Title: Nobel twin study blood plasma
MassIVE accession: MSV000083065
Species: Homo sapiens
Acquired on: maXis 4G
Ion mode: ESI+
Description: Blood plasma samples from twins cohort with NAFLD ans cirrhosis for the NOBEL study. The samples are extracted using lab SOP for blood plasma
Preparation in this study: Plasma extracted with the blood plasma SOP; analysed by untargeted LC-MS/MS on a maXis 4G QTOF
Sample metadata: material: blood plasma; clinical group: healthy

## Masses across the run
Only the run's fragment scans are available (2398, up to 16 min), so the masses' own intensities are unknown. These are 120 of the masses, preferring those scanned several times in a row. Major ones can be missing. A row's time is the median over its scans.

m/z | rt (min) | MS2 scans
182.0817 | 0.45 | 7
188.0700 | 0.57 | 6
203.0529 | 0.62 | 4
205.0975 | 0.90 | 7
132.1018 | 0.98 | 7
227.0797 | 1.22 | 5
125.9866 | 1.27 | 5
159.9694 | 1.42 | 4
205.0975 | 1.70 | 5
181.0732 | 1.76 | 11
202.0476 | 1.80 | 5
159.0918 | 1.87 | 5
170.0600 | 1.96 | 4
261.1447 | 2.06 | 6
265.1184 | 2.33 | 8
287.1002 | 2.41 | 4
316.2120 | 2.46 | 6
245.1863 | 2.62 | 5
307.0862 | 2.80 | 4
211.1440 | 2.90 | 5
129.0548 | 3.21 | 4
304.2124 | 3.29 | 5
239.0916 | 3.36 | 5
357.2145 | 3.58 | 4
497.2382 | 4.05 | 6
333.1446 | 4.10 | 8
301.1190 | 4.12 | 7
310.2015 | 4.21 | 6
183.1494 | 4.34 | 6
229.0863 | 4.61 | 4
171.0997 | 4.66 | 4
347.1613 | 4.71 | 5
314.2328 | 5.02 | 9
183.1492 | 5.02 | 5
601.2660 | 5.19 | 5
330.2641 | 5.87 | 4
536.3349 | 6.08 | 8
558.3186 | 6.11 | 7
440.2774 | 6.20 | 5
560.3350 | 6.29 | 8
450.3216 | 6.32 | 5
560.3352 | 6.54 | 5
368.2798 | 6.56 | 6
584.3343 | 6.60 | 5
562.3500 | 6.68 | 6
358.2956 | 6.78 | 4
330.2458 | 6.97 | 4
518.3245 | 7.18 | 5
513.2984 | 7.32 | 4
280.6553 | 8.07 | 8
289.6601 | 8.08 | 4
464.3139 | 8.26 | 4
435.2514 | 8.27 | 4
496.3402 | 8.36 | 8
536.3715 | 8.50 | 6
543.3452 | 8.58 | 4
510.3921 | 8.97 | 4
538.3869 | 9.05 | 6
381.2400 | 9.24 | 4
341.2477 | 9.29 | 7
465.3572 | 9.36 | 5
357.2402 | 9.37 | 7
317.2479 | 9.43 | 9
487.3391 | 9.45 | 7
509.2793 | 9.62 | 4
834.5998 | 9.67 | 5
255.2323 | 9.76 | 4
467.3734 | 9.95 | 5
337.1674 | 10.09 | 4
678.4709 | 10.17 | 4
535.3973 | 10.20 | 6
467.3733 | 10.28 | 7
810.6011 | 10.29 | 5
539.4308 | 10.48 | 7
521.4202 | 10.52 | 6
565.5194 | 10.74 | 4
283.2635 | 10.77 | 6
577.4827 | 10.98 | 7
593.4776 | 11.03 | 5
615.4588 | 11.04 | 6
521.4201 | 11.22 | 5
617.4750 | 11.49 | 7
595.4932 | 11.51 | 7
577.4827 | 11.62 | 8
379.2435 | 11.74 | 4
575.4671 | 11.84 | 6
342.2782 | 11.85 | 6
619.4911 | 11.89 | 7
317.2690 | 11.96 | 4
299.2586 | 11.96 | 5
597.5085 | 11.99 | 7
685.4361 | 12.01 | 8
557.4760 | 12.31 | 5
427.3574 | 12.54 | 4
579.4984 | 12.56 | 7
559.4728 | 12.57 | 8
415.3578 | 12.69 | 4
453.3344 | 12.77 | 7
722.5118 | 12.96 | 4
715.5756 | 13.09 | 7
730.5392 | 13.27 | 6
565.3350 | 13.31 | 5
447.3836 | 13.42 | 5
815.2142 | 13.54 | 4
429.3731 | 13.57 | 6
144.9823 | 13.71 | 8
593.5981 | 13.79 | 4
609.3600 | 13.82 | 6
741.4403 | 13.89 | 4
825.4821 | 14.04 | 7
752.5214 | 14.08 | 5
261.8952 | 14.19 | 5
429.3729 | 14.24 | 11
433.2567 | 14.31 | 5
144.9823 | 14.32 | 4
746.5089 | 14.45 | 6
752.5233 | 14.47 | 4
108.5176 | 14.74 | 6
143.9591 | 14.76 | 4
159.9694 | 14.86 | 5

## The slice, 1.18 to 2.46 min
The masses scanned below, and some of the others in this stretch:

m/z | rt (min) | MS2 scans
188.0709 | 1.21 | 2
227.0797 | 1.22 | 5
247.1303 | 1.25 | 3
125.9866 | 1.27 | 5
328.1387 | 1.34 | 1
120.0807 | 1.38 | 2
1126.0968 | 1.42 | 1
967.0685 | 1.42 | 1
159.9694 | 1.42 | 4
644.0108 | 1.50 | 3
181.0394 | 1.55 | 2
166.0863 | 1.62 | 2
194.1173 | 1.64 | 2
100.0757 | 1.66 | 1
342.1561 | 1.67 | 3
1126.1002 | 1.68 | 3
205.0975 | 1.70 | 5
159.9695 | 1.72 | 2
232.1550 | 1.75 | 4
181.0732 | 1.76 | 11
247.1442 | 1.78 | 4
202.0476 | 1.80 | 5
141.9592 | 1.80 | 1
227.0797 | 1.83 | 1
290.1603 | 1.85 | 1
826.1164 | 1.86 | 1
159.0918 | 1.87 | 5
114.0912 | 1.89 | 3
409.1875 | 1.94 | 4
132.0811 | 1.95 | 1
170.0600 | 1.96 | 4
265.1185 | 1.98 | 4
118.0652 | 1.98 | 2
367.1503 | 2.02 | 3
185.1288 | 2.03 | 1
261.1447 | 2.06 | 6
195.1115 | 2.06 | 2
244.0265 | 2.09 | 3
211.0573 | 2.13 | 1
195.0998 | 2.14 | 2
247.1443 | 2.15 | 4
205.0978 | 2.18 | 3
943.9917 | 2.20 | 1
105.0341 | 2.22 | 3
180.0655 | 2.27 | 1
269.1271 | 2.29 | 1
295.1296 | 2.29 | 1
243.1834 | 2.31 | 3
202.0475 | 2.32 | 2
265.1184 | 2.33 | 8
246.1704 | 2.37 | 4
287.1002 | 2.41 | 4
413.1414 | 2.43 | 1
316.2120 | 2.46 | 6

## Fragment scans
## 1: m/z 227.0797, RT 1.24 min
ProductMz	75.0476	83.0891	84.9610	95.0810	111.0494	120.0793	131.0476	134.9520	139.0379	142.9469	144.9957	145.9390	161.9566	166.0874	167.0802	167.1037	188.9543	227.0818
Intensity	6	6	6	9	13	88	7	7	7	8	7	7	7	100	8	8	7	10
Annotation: Best ion formula, uncertain: C11H12N2NaO2+. Another ion of the same compound would help confirm this.

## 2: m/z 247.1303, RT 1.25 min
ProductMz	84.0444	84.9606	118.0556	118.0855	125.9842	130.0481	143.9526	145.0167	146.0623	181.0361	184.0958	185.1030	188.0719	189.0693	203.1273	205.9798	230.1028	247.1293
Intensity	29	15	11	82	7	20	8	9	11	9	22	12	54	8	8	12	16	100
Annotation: Precursor loses NH3 to 230.1028. Fragments with one fitting formula: 84.0444 C4H6NO+. Possible markers: 84.0444 (glutamate or glutamine fragment). Formula: undetermined. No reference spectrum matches.

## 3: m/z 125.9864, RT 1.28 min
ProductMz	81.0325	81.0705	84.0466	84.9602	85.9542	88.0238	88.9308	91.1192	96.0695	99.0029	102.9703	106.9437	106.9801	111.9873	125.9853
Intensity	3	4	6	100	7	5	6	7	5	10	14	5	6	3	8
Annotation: Probably not a sample metabolite as such: calcium adduct ion, CaC3H4NO2+. A better scan would help confirm this.

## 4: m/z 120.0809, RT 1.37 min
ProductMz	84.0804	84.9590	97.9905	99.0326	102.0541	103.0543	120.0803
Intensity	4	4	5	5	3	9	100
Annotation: Ion formula C8H10N+; adduct and structure open.

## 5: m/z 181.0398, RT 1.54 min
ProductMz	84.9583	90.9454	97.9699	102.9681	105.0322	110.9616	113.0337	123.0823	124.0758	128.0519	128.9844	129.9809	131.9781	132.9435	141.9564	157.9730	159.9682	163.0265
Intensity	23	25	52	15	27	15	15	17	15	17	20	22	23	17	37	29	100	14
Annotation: Reads as inorganic or metal-containing ion.

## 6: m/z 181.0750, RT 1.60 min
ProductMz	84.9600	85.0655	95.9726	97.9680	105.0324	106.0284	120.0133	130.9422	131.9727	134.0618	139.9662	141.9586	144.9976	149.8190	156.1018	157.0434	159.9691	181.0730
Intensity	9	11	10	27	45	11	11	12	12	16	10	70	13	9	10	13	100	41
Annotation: Fragments with one fitting formula: 85.0655 C5H9O+. Formula: undetermined. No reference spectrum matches.

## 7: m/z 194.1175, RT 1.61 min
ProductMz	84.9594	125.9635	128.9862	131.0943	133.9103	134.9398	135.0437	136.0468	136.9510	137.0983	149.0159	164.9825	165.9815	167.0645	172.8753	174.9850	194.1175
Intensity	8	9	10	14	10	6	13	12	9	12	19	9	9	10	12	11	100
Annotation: Best ion formula, uncertain: C11H16NO2+.

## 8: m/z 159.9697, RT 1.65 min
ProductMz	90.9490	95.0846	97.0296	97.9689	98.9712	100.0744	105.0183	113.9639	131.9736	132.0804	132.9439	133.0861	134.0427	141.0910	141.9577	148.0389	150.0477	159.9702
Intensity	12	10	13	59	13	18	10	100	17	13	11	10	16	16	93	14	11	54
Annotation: Best ion formula, uncertain: C4H2NO4S+.

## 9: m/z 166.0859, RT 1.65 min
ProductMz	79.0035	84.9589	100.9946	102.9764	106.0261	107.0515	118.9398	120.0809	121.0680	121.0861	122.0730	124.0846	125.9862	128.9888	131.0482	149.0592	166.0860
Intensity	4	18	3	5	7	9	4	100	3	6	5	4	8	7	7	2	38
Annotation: [M+H]+ of C9H11NO2, probably Phenylalanine, NC(Cc1ccccc1)C(=O)O. Class: Carboxylic acids and derivatives. A better scan would help confirm this.
Peak formulas, by exact mass:
166.0860 precursor
120.0809 C8H10N+ phenylalanine immonium
Ranked candidates for C9H11NO2 [M+H]+:
Phenylalanine, NC(Cc1ccccc1)C(=O)O: 81%
other: 19%

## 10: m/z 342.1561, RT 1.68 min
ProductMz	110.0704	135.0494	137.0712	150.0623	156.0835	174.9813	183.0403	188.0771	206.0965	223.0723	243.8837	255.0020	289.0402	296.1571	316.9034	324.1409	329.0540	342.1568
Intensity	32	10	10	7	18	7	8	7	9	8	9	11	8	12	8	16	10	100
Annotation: Ion formula C17H20N5O3+; adduct and structure open. A better scan would help confirm this.

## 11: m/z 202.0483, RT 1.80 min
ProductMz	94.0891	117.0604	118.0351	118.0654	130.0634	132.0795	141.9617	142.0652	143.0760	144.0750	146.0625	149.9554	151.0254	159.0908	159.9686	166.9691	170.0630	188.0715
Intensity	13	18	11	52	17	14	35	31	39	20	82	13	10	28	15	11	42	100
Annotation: Fragments with one fitting formula: 142.0652 C10H8N+, 118.0654 C8H8N+. Formula: undetermined. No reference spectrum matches.

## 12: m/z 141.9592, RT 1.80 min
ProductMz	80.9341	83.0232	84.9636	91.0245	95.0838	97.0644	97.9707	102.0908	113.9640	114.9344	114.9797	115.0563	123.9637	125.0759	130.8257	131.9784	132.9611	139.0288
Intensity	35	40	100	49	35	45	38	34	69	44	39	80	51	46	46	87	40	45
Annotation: Reads as inorganic or metal-containing ion.

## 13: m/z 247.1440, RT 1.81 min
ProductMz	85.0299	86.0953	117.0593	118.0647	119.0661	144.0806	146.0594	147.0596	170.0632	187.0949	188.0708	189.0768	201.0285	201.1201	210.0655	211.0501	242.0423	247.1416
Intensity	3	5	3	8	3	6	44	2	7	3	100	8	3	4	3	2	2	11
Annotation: Ion formula C14H19N2O2+; adduct and structure open. A better scan would help confirm this.
Peak formulas, by exact mass:
247.1416 precursor
188.0708 C11H10NO2+ (loss of C3H9N)
146.0594 C9H8NO+ (loss of C5H11NO)
144.0806 C10H10N+ (loss of C4H9NO2)
118.0647 C8H8N+ (loss of C6H11NO2)

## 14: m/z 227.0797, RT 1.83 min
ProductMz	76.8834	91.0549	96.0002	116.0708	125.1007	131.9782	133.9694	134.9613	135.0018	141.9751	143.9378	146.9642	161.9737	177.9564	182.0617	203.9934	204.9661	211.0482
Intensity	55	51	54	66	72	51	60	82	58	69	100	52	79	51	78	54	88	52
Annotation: Fragments with one fitting formula: 116.0708 C5H10NO2+, 91.0549 C7H7+. Possible markers: 91.0549 (benzyl or tropylium). Formula: undetermined. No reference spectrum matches.

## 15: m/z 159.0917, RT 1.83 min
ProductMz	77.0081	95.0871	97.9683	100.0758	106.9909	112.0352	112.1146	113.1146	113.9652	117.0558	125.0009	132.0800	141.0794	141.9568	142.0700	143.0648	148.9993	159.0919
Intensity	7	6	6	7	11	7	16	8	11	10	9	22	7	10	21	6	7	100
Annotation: Likely formula C10H10N2 ([M+H]+, ion C10H11N2+).

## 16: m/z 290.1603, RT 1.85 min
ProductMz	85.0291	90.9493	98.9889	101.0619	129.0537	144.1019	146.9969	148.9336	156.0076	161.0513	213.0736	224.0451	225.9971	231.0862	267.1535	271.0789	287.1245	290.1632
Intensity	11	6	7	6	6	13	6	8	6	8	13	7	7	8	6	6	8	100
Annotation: Fragments are those of a acylcarnitine. Mass fits CAR 6:1;O2, C13H23NO6, as [M+H]+. The places of the oxygens and of any double bond are not determined.
Peak formulas, by exact mass:
290.1632 precursor
231.0862 C10H15O6+ (loss of C3H9N)
144.1019 C7H14NO2+ (loss of C6H10O4)
129.0537 C6H9O3+ (loss of C7H15NO3)
85.0291 C4H5O2+

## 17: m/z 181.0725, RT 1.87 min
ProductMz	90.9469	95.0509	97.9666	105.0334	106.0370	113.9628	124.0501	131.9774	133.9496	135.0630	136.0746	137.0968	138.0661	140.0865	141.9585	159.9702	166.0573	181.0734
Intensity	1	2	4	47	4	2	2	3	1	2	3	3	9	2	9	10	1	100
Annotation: Ion formula C7H9N4O2+; adduct and structure open. A better scan would help confirm this.

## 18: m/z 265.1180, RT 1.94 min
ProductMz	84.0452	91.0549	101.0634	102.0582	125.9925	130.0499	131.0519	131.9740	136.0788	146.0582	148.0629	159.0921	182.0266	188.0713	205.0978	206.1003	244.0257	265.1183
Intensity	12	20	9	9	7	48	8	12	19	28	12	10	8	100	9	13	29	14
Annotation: Ion formula C13H17N2O4+; adduct and structure open.
Peak formulas, by exact mass:
265.1183 precursor
205.0978 C11H13N2O2+ (loss of C2H4O2)
188.0713 C11H10NO2+ (loss of C2H7NO2)
159.0921 C10H11N2+ (loss of C3H6O4)
148.0629 C8H8N2O+•
130.0499 C5H8NO3+ (loss of C8H9NO)
91.0549 C7H7+ (loss of C6H10N2O4)
84.0452 C4H6NO+ (loss of C9H11NO3)

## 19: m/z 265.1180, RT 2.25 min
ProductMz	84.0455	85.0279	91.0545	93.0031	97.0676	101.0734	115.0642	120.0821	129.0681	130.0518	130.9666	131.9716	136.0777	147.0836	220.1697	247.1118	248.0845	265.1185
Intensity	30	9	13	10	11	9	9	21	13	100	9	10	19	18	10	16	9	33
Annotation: Tentatively Phenylacetylglutamine, NC(=O)CCC(NC(=O)Cc1ccccc1)C(=O)O (C13H16N2O4, [M+H]+).

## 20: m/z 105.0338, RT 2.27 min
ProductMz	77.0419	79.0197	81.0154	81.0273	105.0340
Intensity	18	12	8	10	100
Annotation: Ion formula C7H5O+; adduct and structure open. A better scan would help confirm this.

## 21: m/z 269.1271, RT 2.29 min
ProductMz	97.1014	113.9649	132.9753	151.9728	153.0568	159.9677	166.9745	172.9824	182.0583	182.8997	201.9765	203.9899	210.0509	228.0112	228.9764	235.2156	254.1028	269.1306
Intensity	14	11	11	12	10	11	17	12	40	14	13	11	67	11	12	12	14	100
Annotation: Fragments with one fitting formula: 97.1014 C7H13+. Formula: undetermined. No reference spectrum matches.

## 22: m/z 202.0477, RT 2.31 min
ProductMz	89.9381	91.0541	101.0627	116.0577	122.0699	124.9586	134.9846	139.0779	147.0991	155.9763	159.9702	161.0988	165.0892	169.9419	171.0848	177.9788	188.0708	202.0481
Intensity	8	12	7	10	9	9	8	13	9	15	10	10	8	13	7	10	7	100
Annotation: Best ion formula, uncertain: C9H9NNaO3+. Another ion of the same compound would help confirm this.

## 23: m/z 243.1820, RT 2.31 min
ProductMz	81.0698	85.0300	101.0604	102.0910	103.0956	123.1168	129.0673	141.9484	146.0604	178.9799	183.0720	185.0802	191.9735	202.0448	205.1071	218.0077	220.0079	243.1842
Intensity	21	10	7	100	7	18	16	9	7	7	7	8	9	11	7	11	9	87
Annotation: Fragments with one fitting formula: 123.1168 C9H15+, 81.0698 C6H9+. Formula: undetermined. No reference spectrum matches.

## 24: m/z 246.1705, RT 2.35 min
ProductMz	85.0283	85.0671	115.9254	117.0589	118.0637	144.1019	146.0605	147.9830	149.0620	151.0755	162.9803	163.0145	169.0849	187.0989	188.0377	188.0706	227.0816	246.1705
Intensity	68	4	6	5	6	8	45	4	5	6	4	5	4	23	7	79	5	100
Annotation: Best ion formula, uncertain: C12H24NO4+.

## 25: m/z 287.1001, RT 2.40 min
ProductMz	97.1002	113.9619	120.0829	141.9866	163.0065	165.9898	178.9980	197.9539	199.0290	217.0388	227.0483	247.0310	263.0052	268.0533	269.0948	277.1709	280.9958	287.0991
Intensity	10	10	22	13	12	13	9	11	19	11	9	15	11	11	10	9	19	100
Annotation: Appears at about the same time as scan 19, and together they fit one molecule, C13H16N2O4, as [M+H]+ there and [M+Na]+ here. The ion is then C13H16N2NaO4+.

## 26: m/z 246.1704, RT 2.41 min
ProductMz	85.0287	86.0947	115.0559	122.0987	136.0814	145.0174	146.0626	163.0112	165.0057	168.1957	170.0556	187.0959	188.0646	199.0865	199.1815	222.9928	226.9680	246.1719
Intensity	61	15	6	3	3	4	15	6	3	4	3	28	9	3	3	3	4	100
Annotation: Precursor loses C3H9N to 187.0959. Fragments with one fitting formula: 85.0287 C4H5O2+. Candidate ion formulas, none certain: C12H24NO4+ 0.11. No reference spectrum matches.

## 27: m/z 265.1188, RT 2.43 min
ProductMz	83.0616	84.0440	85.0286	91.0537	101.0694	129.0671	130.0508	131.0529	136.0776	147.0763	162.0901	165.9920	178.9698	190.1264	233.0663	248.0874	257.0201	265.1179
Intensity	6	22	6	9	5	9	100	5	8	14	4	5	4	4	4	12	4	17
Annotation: Tentatively Phenylacetylglutamine, NC(=O)CCC(NC(=O)Cc1ccccc1)C(=O)O (C13H16N2O4, [M+H]+). Class: Carboxylic acids and derivatives. A better scan would help confirm this.
Peak formulas, by exact mass:
265.1179 precursor
147.0763 C5H11N2O3+ (loss of C8H6O)
130.0508 C5H8NO3+ (loss of C8H9NO)
91.0537 C7H7+ (loss of C6H10N2O4)
85.0286 C4H5O2+ (loss of C9H12N2O2)
84.0440 C4H6NO+ (loss of C9H11NO3)
Ranked candidates for C13H16N2O4 [M+H]+:
Phenylacetylglutamine, NC(=O)CCC(NC(=O)Cc1ccccc1)C(=O)O: 52%
other: 48%

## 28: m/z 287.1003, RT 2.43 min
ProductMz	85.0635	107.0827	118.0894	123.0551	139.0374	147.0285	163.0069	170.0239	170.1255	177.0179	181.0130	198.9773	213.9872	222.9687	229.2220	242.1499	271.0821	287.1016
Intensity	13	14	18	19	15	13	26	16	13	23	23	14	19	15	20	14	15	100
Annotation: Elutes with scan 19, and together they fit one molecule, C13H16N2O4, as [M+H]+ there and [M+Na]+ here. So this ion is probably C13H16N2NaO4+.

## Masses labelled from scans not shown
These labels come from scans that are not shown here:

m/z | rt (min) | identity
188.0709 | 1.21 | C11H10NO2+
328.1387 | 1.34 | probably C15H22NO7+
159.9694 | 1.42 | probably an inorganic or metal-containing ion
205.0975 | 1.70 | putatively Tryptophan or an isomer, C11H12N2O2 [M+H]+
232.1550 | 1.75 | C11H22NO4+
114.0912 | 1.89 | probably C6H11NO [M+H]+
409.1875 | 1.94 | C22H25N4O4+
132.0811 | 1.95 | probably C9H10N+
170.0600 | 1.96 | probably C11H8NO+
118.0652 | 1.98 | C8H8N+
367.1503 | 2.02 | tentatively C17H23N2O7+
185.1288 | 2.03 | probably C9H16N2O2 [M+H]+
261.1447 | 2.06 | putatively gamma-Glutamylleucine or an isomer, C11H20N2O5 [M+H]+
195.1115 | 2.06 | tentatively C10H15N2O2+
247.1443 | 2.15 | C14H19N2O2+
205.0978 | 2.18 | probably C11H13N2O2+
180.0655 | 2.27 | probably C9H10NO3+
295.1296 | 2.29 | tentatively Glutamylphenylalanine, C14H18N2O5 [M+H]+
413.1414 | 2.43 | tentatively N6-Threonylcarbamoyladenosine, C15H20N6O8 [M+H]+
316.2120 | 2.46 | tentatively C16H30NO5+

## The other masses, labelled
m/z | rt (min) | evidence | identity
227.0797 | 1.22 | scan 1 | tentatively C11H12N2NaO2+
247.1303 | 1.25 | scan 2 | unknown
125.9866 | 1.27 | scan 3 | probably a calcium adduct ion
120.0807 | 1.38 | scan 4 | probably C8H10N+
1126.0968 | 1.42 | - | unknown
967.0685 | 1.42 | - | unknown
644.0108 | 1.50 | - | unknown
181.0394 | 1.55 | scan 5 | probably an inorganic or metal-containing ion
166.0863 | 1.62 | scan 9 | likely Phenylalanine, C9H11NO2 [M+H]+
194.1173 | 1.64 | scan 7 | tentatively C11H16NO2+
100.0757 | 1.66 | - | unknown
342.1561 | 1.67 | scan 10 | probably C17H20N5O3+
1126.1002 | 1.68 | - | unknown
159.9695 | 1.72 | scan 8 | tentatively C4H2NO4S+
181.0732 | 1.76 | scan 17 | probably C7H9N4O2+
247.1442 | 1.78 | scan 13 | probably C14H19N2O2+
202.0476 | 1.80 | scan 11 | unknown
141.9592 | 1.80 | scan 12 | probably an inorganic or metal-containing ion
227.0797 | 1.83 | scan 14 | unknown
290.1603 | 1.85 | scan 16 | CAR 6:1;O2, C13H23NO6 [M+H]+
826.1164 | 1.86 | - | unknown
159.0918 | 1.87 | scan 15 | probably C10H10N2 [M+H]+
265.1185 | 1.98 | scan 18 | C13H17N2O4+
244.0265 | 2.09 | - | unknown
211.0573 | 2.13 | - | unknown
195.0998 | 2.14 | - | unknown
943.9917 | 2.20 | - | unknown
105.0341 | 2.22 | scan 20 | probably C7H5O+
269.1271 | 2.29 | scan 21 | unknown
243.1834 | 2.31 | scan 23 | unknown
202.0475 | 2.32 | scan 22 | tentatively C9H9NNaO3+
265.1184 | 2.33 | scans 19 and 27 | tentatively Phenylacetylglutamine, C13H16N2O4 [M+H]+
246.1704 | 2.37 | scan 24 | tentatively C12H24NO4+
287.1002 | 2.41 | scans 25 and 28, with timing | probably [M+Na]+ of the molecule that gives 265.1184 (tentatively Phenylacetylglutamine)

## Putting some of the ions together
- At 2.33 min, 2 masses probably come from one molecule, tentatively Phenylacetylglutamine (C13H16N2O4): 265.1184 [M+H]+ and 287.1002 [M+Na]+.